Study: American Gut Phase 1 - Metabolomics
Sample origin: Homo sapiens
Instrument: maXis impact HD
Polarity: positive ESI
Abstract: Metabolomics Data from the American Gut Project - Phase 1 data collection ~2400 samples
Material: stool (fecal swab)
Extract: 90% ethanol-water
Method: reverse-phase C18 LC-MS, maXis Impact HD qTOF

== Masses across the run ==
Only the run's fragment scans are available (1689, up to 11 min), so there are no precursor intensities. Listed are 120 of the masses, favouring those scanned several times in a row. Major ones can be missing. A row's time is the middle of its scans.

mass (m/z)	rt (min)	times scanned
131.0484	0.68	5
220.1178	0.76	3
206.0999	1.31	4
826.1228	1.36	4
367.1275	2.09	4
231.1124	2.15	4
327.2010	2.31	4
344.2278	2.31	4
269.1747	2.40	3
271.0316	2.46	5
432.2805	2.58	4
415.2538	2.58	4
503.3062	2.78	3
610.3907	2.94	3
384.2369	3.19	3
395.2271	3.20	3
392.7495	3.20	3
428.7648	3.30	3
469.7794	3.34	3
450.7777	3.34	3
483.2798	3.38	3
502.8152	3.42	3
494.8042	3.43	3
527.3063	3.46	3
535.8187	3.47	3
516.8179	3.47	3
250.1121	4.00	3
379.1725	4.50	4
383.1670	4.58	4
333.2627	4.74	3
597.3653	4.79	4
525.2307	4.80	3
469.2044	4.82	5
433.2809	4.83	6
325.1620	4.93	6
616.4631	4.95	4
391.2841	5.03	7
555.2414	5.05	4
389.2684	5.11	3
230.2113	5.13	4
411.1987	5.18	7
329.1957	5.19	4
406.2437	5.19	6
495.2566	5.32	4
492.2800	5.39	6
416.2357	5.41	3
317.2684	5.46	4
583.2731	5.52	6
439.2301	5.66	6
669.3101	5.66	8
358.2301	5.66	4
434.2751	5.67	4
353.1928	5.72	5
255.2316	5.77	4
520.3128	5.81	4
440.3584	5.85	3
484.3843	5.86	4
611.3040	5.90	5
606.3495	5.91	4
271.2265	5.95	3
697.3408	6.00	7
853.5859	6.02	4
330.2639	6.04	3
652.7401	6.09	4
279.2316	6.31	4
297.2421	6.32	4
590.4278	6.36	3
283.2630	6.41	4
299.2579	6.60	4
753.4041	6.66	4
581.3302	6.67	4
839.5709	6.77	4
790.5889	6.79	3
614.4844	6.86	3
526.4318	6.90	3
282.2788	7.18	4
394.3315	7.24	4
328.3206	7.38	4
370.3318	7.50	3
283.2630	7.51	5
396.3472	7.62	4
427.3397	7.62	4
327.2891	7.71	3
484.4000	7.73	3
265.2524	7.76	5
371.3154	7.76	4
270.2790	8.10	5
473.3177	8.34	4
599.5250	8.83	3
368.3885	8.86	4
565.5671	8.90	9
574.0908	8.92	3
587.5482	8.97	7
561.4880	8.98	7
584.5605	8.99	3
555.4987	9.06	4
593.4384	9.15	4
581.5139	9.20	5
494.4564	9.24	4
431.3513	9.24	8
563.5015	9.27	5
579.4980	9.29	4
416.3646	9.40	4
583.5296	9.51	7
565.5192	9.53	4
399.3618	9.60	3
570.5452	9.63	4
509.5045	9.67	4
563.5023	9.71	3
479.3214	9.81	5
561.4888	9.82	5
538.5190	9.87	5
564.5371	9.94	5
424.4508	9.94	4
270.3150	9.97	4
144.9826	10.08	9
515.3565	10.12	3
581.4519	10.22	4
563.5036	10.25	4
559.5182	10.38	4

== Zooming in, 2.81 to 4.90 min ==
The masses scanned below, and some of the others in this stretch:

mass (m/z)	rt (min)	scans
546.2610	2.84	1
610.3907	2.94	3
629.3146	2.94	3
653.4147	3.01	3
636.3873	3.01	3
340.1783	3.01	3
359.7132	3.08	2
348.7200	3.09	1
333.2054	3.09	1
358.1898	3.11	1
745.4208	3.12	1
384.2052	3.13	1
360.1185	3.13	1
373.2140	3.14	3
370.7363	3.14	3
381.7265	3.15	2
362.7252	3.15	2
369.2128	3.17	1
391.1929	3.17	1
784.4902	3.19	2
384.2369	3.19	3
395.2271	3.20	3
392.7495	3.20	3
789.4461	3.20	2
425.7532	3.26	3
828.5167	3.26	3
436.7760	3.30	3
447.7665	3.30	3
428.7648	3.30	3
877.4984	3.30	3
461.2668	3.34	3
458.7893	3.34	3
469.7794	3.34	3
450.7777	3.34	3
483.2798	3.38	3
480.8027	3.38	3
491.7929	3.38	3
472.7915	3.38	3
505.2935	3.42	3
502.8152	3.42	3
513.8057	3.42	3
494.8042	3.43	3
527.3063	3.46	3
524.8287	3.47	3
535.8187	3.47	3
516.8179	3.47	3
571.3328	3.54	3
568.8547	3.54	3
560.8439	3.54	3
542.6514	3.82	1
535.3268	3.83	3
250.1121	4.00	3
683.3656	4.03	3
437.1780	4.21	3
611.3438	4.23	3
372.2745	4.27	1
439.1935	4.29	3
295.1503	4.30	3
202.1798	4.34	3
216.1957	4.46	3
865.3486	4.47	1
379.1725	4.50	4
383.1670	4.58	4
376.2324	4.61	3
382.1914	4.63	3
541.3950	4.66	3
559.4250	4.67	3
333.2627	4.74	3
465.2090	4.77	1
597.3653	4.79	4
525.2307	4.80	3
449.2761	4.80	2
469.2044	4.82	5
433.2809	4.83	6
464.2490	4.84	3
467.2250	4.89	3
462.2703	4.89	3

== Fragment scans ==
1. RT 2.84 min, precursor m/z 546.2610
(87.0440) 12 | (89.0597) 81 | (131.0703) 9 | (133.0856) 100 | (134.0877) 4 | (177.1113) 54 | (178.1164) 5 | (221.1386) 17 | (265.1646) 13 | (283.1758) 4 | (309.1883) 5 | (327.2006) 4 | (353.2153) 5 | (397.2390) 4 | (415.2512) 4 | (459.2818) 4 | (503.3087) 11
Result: Low-mass fragments fit 133.0856 C6H13O3+, 131.0703 C6H11O3+, 89.0597 C4H9O2+, 87.0440 C4H7O2+. Possible markers: 133.0856 (polyethylene glycol unit), 89.0597 (polyethylene glycol unit).

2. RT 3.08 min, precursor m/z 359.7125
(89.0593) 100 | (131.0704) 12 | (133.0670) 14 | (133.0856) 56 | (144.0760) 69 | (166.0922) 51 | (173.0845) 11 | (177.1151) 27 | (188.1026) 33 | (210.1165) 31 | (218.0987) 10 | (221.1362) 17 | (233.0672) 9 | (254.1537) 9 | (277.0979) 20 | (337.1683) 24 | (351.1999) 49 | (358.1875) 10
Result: Low-mass fragments fit 144.0760 C5H10N3O2+, 133.0856 C6H13O3+, 131.0704 C6H11O3+, 89.0593 C4H9O2+. Possible markers: 133.0856 (polyethylene glycol unit), 89.0593 (polyethylene glycol unit).

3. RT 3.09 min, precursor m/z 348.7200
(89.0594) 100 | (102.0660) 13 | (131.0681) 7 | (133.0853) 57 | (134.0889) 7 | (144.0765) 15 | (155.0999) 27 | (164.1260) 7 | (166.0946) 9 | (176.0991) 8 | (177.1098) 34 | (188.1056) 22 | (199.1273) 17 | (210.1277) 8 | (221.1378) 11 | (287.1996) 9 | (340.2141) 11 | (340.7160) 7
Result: Low-mass fragments fit 144.0765 C5H10N3O2+, 133.0853 C6H13O3+, 102.0660 C3H8N3O+, 89.0594 C4H9O2+. Possible markers: 133.0853 (polyethylene glycol unit), 89.0594 (polyethylene glycol unit).

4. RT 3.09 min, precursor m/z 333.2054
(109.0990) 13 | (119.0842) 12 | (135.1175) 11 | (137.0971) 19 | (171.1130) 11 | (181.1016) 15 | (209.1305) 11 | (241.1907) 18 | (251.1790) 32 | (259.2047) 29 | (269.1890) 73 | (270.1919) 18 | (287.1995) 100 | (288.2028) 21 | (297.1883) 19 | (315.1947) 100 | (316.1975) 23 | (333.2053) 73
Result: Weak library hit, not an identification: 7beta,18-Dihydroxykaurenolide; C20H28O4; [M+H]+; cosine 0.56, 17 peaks. Tentative formulas, best first: C20H29O4+ 0.95. The first would be C20H28O4 as [M+H]+. Assuming C20H29O4+: fragments: 315.1947 C20H27O3+, 287.1995 C19H27O2+, 269.1890 C19H25O+, 259.2047 C18H27O+, 251.1790 C19H23+, 181.1016 C14H13+. Neutral losses: H2O to 315.1947, CH2O2 to 287.1995, CH2O2 + H2O to 269.1890, C2H2O3 to 259.2047.

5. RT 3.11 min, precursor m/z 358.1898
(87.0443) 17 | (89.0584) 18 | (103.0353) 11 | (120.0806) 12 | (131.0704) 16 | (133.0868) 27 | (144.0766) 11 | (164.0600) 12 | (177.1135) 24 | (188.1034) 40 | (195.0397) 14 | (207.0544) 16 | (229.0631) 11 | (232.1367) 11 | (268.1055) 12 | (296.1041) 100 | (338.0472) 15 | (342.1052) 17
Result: Low-mass fragments fit 144.0766 C5H10N3O2+, 131.0704 C6H11O3+, 120.0806 C8H10N+, 87.0443 C4H7O2+.

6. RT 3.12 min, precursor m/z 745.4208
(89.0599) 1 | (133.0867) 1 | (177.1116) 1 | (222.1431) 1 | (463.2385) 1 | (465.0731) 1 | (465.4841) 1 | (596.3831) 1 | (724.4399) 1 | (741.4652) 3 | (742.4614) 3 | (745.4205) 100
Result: Best ion formula, uncertain: C32H66NaO17+. A better scan would help confirm this.

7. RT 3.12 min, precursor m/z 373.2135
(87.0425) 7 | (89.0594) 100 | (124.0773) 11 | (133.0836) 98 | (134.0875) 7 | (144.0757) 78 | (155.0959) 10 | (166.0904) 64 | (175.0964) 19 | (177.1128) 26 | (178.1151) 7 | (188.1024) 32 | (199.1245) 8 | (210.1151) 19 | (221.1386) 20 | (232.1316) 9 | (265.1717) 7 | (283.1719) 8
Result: Likely magnesium adduct ion: MgC11H33N4O8+.

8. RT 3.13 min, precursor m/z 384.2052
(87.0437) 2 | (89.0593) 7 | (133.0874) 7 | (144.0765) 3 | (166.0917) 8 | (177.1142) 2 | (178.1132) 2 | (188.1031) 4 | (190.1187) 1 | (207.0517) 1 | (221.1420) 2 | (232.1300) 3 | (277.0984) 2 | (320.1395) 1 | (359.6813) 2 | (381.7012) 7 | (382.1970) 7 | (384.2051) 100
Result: Low-mass fragments fit 144.0765 C5H10N3O2+, 89.0593 C4H9O2+, 87.0437 C4H7O2+. Possible markers: 89.0593 (polyethylene glycol unit).

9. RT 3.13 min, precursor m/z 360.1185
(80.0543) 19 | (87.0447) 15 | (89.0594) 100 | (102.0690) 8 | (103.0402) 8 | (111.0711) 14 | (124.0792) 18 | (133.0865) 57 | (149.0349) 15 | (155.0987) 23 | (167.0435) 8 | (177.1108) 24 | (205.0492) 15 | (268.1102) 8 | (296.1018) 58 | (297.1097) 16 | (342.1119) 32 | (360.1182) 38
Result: Neutral losses: CH2O2 + H2O to 296.1018. Low-mass fragments fit 89.0594 C4H9O2+. Possible markers: 89.0594 (polyethylene glycol unit).

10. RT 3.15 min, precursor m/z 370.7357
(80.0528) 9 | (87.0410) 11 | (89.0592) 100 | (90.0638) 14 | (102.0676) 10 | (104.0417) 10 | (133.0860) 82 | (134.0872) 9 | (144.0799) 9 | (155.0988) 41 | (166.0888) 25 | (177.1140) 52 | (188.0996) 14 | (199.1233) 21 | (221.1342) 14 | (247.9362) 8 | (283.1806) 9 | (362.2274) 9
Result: Low-mass fragments fit 144.0799 C10H10N+, 133.0860 C6H13O3+, 89.0592 C4H9O2+. Possible markers: 133.0860 (polyethylene glycol unit), 89.0592 (polyethylene glycol unit).

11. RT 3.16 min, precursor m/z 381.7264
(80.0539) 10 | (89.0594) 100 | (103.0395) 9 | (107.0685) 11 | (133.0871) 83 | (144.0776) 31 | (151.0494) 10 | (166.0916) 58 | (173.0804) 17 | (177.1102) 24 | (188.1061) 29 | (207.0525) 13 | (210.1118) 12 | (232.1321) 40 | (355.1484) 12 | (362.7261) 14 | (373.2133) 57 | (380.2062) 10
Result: Low-mass fragments fit 173.0804 C8H13O4+, 89.0594 C4H9O2+. Possible markers: 89.0594 (polyethylene glycol unit).

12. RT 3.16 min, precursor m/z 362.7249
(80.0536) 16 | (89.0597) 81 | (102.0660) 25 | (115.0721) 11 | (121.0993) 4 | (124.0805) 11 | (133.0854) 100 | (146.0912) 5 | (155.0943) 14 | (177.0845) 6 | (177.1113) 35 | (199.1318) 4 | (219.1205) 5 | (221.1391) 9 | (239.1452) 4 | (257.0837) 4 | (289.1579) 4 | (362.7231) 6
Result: Low-mass fragments fit 133.0854 C6H13O3+, 102.0660 C3H8N3O+, 89.0597 C4H9O2+. Possible markers: 133.0854 (polyethylene glycol unit), 89.0597 (polyethylene glycol unit).

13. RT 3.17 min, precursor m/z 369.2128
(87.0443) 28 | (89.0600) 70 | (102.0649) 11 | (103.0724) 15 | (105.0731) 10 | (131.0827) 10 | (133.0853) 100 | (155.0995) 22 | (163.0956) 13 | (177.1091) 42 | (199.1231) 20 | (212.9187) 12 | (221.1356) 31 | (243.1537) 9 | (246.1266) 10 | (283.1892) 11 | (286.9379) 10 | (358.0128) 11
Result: Likely magnesium adduct ion: MgC15H36NO5Cl+.

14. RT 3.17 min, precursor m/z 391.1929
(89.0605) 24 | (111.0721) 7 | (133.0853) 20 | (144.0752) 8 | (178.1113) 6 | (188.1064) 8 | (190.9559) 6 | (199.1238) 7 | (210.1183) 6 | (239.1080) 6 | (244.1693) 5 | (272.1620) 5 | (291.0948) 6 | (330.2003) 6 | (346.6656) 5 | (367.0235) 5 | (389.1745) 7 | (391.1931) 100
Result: Best ion formula, uncertain: C16H32NaO9+. Another ion of the same compound would help confirm this.

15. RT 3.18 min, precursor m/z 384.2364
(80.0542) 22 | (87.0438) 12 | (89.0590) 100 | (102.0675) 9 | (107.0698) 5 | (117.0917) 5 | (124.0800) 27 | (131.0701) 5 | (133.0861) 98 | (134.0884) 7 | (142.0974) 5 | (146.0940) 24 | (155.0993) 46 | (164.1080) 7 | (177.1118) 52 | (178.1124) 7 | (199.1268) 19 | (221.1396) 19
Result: Best ion formula, uncertain: C20H34NO6+. A better scan would help confirm this.
Peak formulas, by exact mass: 221.1396: C13H19NO2+• | 177.1118: C8H17O4+ | 133.0861: C6H13O3+ | 131.0701: C6H11O3+ | 107.0698: C4H11O3+ | 89.0590: C4H9O2+ | 87.0438: C4H7O2+

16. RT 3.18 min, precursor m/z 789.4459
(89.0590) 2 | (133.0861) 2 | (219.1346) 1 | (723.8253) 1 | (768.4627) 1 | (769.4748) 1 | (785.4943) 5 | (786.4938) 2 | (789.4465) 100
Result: The ion is C34H70NaO18+. Another ion of the same compound would help confirm this.

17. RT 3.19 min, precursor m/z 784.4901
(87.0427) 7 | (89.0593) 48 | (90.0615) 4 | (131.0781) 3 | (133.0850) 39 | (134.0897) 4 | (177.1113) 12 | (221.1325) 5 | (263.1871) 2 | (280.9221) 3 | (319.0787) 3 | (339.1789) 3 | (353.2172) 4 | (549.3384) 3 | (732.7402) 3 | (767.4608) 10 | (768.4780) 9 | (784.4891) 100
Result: [M+NH4]+ of C34H70O18, probably HO-PEG17-OH, OCCOCCOCCOCCOCCOCCOCCOCCOCCOCCOCCOCCOCCOCCOCCOCCOCCO. Likely class: Organooxygen compounds.
Structure candidates for C34H70O18 [M+NH4]+, most likely first: HO-PEG17-OH, OCCOCCOCCOCCOCCOCCOCCOCCOCCOCCOCCOCCOCCOCCOCCOCCOCCO 0.77 | something else 0.23
Peak formulas, by exact mass: 784.4891: C34H74NO18+ precursor | 767.4608: C34H71O18+ loss of NH3 | 353.2172: C16H33O8+ | 339.1789: C18H27O6+ | 221.1325: C17H17+ | 177.1113: C8H17O4+ | 133.0850: C6H13O3+ | 89.0593: C4H9O2+

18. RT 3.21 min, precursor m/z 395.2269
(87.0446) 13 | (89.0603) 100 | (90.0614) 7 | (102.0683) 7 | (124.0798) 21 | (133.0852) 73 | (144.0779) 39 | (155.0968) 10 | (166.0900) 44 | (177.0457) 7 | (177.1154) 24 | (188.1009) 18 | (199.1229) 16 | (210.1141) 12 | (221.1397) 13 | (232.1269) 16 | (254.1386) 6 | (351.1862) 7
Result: Best ion formula, uncertain: C18H35O9+. Another ion of the same compound would help confirm this.
Peak formulas, by exact mass: 133.0852: C6H13O3+ | 89.0603: C4H9O2+ | 87.0446: C4H7O2+

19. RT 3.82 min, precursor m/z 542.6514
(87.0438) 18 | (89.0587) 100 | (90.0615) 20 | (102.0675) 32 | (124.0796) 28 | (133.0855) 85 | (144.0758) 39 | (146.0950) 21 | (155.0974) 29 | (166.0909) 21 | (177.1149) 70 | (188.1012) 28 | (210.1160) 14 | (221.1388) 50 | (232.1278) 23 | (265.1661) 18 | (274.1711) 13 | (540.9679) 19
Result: Low-mass fragments fit 144.0758 C5H10N3O2+, 133.0855 C6H13O3+, 87.0438 C4H7O2+. Possible markers: 133.0855 (polyethylene glycol unit).

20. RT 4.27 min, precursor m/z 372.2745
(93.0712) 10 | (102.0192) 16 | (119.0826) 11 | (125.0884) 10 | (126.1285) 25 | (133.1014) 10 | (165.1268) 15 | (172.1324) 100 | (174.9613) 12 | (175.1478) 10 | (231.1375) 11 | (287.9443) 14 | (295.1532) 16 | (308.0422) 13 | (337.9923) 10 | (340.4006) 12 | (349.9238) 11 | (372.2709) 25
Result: Best ion formula, uncertain: C20H38NO5+.
Peak formulas, by exact mass: 372.2709: C20H38NO5+ precursor | 175.1478: C13H19+ | 172.1324: C9H18NO2+ | 165.1268: C11H17O+ | 133.1014: C10H13+ | 102.0192: C3H4NO3+

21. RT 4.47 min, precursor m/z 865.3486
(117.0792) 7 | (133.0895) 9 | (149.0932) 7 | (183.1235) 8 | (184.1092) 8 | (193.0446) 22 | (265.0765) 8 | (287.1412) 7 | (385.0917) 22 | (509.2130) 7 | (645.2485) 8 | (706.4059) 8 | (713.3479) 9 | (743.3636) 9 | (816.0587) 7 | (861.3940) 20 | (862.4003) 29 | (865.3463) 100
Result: Not annotated.

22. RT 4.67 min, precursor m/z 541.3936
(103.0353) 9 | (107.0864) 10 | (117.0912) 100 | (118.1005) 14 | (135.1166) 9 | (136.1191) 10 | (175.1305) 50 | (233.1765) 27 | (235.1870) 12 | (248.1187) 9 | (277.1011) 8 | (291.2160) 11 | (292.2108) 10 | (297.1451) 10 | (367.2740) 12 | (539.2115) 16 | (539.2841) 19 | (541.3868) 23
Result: [M+H]+ of C27H56O10, probably PPG (9), CC(O)COC(C)COC(C)COC(C)COC(C)COC(C)COC(C)COC(C)COC(C)CO.

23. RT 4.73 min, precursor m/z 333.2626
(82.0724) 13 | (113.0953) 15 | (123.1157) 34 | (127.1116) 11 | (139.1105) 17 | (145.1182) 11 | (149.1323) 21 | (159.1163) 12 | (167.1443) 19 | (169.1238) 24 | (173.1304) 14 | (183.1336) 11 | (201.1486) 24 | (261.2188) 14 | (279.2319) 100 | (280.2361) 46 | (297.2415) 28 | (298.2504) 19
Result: The ion is C18H37O5+. A better scan would help confirm this.
Structure candidates for C18H36O5 [M+H]+, most likely first: Isophloionolic acid, O=C(O)CCCCCCCC(O)C(O)CCCCCCCCO 0.17 | 9,10,13-trihydroxystearic acid, CCCCCC(O)CCC(O)C(O)CCCCCCCC(=O)O 0.03 | 9,10,12-trihydroxyoctadecanoic acid, CCCCCCC(O)CC(O)C(O)CCCCCCCC(=O)O 0.03 | something else 0.77
Peak formulas, by exact mass: 297.2415: C18H33O3+ loss of 2 H2O | 279.2319: C18H31O2+ loss of 3 H2O | 201.1486: C11H21O3+ | 159.1163: C12H15+ | 149.1323: C11H17+ | 139.1105: C9H15O+ | 127.1116: C8H15O+ | 123.1157: C9H15+ | 113.0953: C7H13O+

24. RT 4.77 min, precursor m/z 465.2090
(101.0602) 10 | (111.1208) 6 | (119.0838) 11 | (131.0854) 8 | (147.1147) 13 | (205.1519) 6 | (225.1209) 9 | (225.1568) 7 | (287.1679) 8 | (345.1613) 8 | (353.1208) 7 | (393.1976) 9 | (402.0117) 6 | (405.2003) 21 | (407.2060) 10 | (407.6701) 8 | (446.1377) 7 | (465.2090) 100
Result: Best ion formula, uncertain: C22H34NaO9+. A better scan would help confirm this.

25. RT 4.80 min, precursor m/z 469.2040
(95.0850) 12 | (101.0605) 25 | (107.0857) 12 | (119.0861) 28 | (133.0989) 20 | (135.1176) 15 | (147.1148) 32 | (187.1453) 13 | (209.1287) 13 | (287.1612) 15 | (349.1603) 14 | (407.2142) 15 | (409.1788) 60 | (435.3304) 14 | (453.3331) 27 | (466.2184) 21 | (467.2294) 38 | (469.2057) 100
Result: Best ion formula, uncertain: C21H34NaO10+.

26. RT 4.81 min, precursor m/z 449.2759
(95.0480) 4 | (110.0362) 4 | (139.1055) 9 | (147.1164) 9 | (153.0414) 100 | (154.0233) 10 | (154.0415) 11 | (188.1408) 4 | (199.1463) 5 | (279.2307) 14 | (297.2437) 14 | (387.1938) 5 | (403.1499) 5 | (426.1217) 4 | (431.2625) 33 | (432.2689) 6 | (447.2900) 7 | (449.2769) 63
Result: Tentative formulas, best first: C23H37N4O5+ 0.20. Low-mass fragments fit 147.1164 C11H15+.

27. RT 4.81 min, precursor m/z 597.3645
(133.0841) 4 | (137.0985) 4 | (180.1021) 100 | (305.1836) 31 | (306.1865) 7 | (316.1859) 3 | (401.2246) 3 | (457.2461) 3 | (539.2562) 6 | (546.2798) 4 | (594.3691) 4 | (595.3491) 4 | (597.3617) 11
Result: Tentatively Stercobilinogen, CCC1C(=O)NC(Cc2[nH]c(Cc3[nH]c(CC4NC(=O)C(C)C4CC)c(C)c3CCC(=O)O)c(CCC(=O)O)c2C)C1C (C33H48N4O6, [M+H]+).
Structure candidates for C33H48N4O6 [M+H]+, most likely first: Stercobilinogen, CCC1C(=O)NC(Cc2[nH]c(Cc3[nH]c(CC4NC(=O)C(C)C4CC)c(C)c3CCC(=O)O)c(CCC(=O)O)c2C)C1C 0.68 | something else 0.32
Peak formulas, by exact mass: 597.3617: C33H49N4O6+ precursor | 180.1021: C10H14NO2+

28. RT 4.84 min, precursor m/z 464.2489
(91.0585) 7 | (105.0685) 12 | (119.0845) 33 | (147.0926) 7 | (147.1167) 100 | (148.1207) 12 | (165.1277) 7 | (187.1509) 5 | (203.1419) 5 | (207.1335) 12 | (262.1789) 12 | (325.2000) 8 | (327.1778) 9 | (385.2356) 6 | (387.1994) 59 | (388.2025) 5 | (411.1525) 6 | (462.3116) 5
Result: Best ion formula, uncertain: C21H38NO10+.
Peak formulas, by exact mass: 387.1994: C19H31O8+ loss of C2H7NO2 | 325.2000: C18H29O5+ | 203.1419: C14H19O+ | 165.1277: C11H17O+ | 147.1167: C11H15+ | 119.0845: C9H11+

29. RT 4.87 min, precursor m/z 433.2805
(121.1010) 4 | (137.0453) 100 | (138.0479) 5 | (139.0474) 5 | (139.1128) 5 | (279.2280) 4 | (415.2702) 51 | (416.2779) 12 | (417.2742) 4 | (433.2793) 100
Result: Best ion formula, uncertain: C23H37N4O4+.
Peak formulas, by exact mass: 433.2793: C23H37N4O4+ precursor | 416.2779: C23H36N4O3+• | 415.2702: C23H35N4O3+ loss of H2O | 279.2280: C13H31N2O4+ | 137.0453: C5H5N4O+

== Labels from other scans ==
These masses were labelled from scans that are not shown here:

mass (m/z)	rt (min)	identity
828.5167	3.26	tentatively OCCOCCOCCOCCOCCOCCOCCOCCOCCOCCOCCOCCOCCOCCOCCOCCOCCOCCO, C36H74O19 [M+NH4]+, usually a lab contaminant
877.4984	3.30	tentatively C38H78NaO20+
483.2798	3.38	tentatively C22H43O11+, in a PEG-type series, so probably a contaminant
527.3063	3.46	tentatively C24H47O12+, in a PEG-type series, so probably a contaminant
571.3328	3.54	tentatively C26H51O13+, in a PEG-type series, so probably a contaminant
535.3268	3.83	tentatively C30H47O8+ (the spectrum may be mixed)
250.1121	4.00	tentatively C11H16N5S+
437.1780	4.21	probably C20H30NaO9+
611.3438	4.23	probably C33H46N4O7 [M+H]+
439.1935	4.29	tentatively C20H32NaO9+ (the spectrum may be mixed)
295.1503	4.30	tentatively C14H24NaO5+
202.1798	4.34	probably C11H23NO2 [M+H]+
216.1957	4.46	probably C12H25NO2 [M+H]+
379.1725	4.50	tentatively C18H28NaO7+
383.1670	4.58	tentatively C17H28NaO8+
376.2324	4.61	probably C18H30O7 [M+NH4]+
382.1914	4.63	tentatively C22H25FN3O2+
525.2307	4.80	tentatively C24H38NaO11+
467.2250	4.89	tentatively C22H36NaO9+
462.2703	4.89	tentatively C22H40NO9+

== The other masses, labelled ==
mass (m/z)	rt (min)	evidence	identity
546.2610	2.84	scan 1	not assigned
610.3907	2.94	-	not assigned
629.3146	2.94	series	probably an ethoxylated polymer, one of a series 44.026 Da apart in neutral mass
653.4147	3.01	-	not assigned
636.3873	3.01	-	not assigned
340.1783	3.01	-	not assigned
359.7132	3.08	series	probably an ethoxylated polymer, one of a series 44.026 Da apart in neutral mass
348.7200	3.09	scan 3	not assigned
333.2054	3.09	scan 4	not assigned
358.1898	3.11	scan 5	not assigned
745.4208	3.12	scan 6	tentatively C32H66NaO17+
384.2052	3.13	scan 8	not assigned
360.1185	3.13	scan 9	not assigned
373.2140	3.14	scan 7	probably a magnesium adduct ion, in a PEG-type series, so probably a contaminant
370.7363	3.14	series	probably an ethoxylated polymer, one of a series 44.026 Da apart in neutral mass
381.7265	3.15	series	probably an ethoxylated polymer, one of a series 44.026 Da apart in neutral mass
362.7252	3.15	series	probably an ethoxylated polymer, one of a series 44.026 Da apart in neutral mass
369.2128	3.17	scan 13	probably a magnesium adduct ion
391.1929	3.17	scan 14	tentatively C16H32NaO9+
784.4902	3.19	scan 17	likely HO-PEG17-OH, C34H70O18 [M+NH4]+, usually a lab contaminant
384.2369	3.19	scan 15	tentatively C20H34NO6+
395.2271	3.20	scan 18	tentatively C18H35O9+, in a PEG-type series, so probably a contaminant
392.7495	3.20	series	probably an ethoxylated polymer, one of a series 44.026 Da apart in neutral mass
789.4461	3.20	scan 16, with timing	probably [M+Na]+ of the molecule that gives 784.4902 (likely HO-PEG17-OH), usually a lab contaminant
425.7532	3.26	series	probably an ethoxylated polymer, one of a series 44.026 Da apart in neutral mass
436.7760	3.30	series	probably an ethoxylated polymer, one of a series 44.026 Da apart in neutral mass
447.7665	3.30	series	probably an ethoxylated polymer, one of a series 44.026 Da apart in neutral mass
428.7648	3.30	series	probably an ethoxylated polymer, one of a series 44.026 Da apart in neutral mass
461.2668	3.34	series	probably an ethoxylated polymer, one of a series 44.026 Da apart in neutral mass
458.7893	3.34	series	probably an ethoxylated polymer, one of a series 44.026 Da apart in neutral mass
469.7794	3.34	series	probably an ethoxylated polymer, one of a series 44.026 Da apart in neutral mass
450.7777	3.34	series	probably an ethoxylated polymer, one of a series 44.026 Da apart in neutral mass
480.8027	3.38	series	probably an ethoxylated polymer, one of a series 44.026 Da apart in neutral mass
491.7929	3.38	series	probably an ethoxylated polymer, one of a series 44.026 Da apart in neutral mass
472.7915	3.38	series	probably an ethoxylated polymer, one of a series 44.026 Da apart in neutral mass
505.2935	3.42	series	probably an ethoxylated polymer, one of a series 44.026 Da apart in neutral mass
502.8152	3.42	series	probably an ethoxylated polymer, one of a series 44.026 Da apart in neutral mass
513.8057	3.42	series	probably an ethoxylated polymer, one of a series 44.026 Da apart in neutral mass
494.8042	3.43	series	probably an ethoxylated polymer, one of a series 44.026 Da apart in neutral mass
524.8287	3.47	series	probably an ethoxylated polymer, one of a series 44.026 Da apart in neutral mass
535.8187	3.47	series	probably an ethoxylated polymer, one of a series 44.026 Da apart in neutral mass
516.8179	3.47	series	probably an ethoxylated polymer, one of a series 44.026 Da apart in neutral mass
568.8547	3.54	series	probably an ethoxylated polymer, one of a series 44.026 Da apart in neutral mass
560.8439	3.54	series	probably an ethoxylated polymer, one of a series 44.026 Da apart in neutral mass
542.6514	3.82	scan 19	not assigned
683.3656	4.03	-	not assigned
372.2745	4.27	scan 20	tentatively C20H38NO5+
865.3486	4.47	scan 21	not assigned
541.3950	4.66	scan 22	likely PPG (9), C27H56O10 [M+H]+, usually a lab contaminant
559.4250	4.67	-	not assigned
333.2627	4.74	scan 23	probably C18H37O5+
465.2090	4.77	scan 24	tentatively C22H34NaO9+
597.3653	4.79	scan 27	tentatively Stercobilinogen, C33H48N4O6 [M+H]+
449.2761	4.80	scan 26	not assigned
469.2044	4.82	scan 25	tentatively C21H34NaO10+
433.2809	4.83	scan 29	tentatively C23H37N4O4+
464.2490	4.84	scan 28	tentatively C21H38NO10+

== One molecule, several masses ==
- At 3.19 min, 2 masses probably come from one molecule, likely HO-PEG17-OH (C34H70O18), usually a lab contaminant: 784.4902 [M+NH4]+ and 789.4461 [M+Na]+.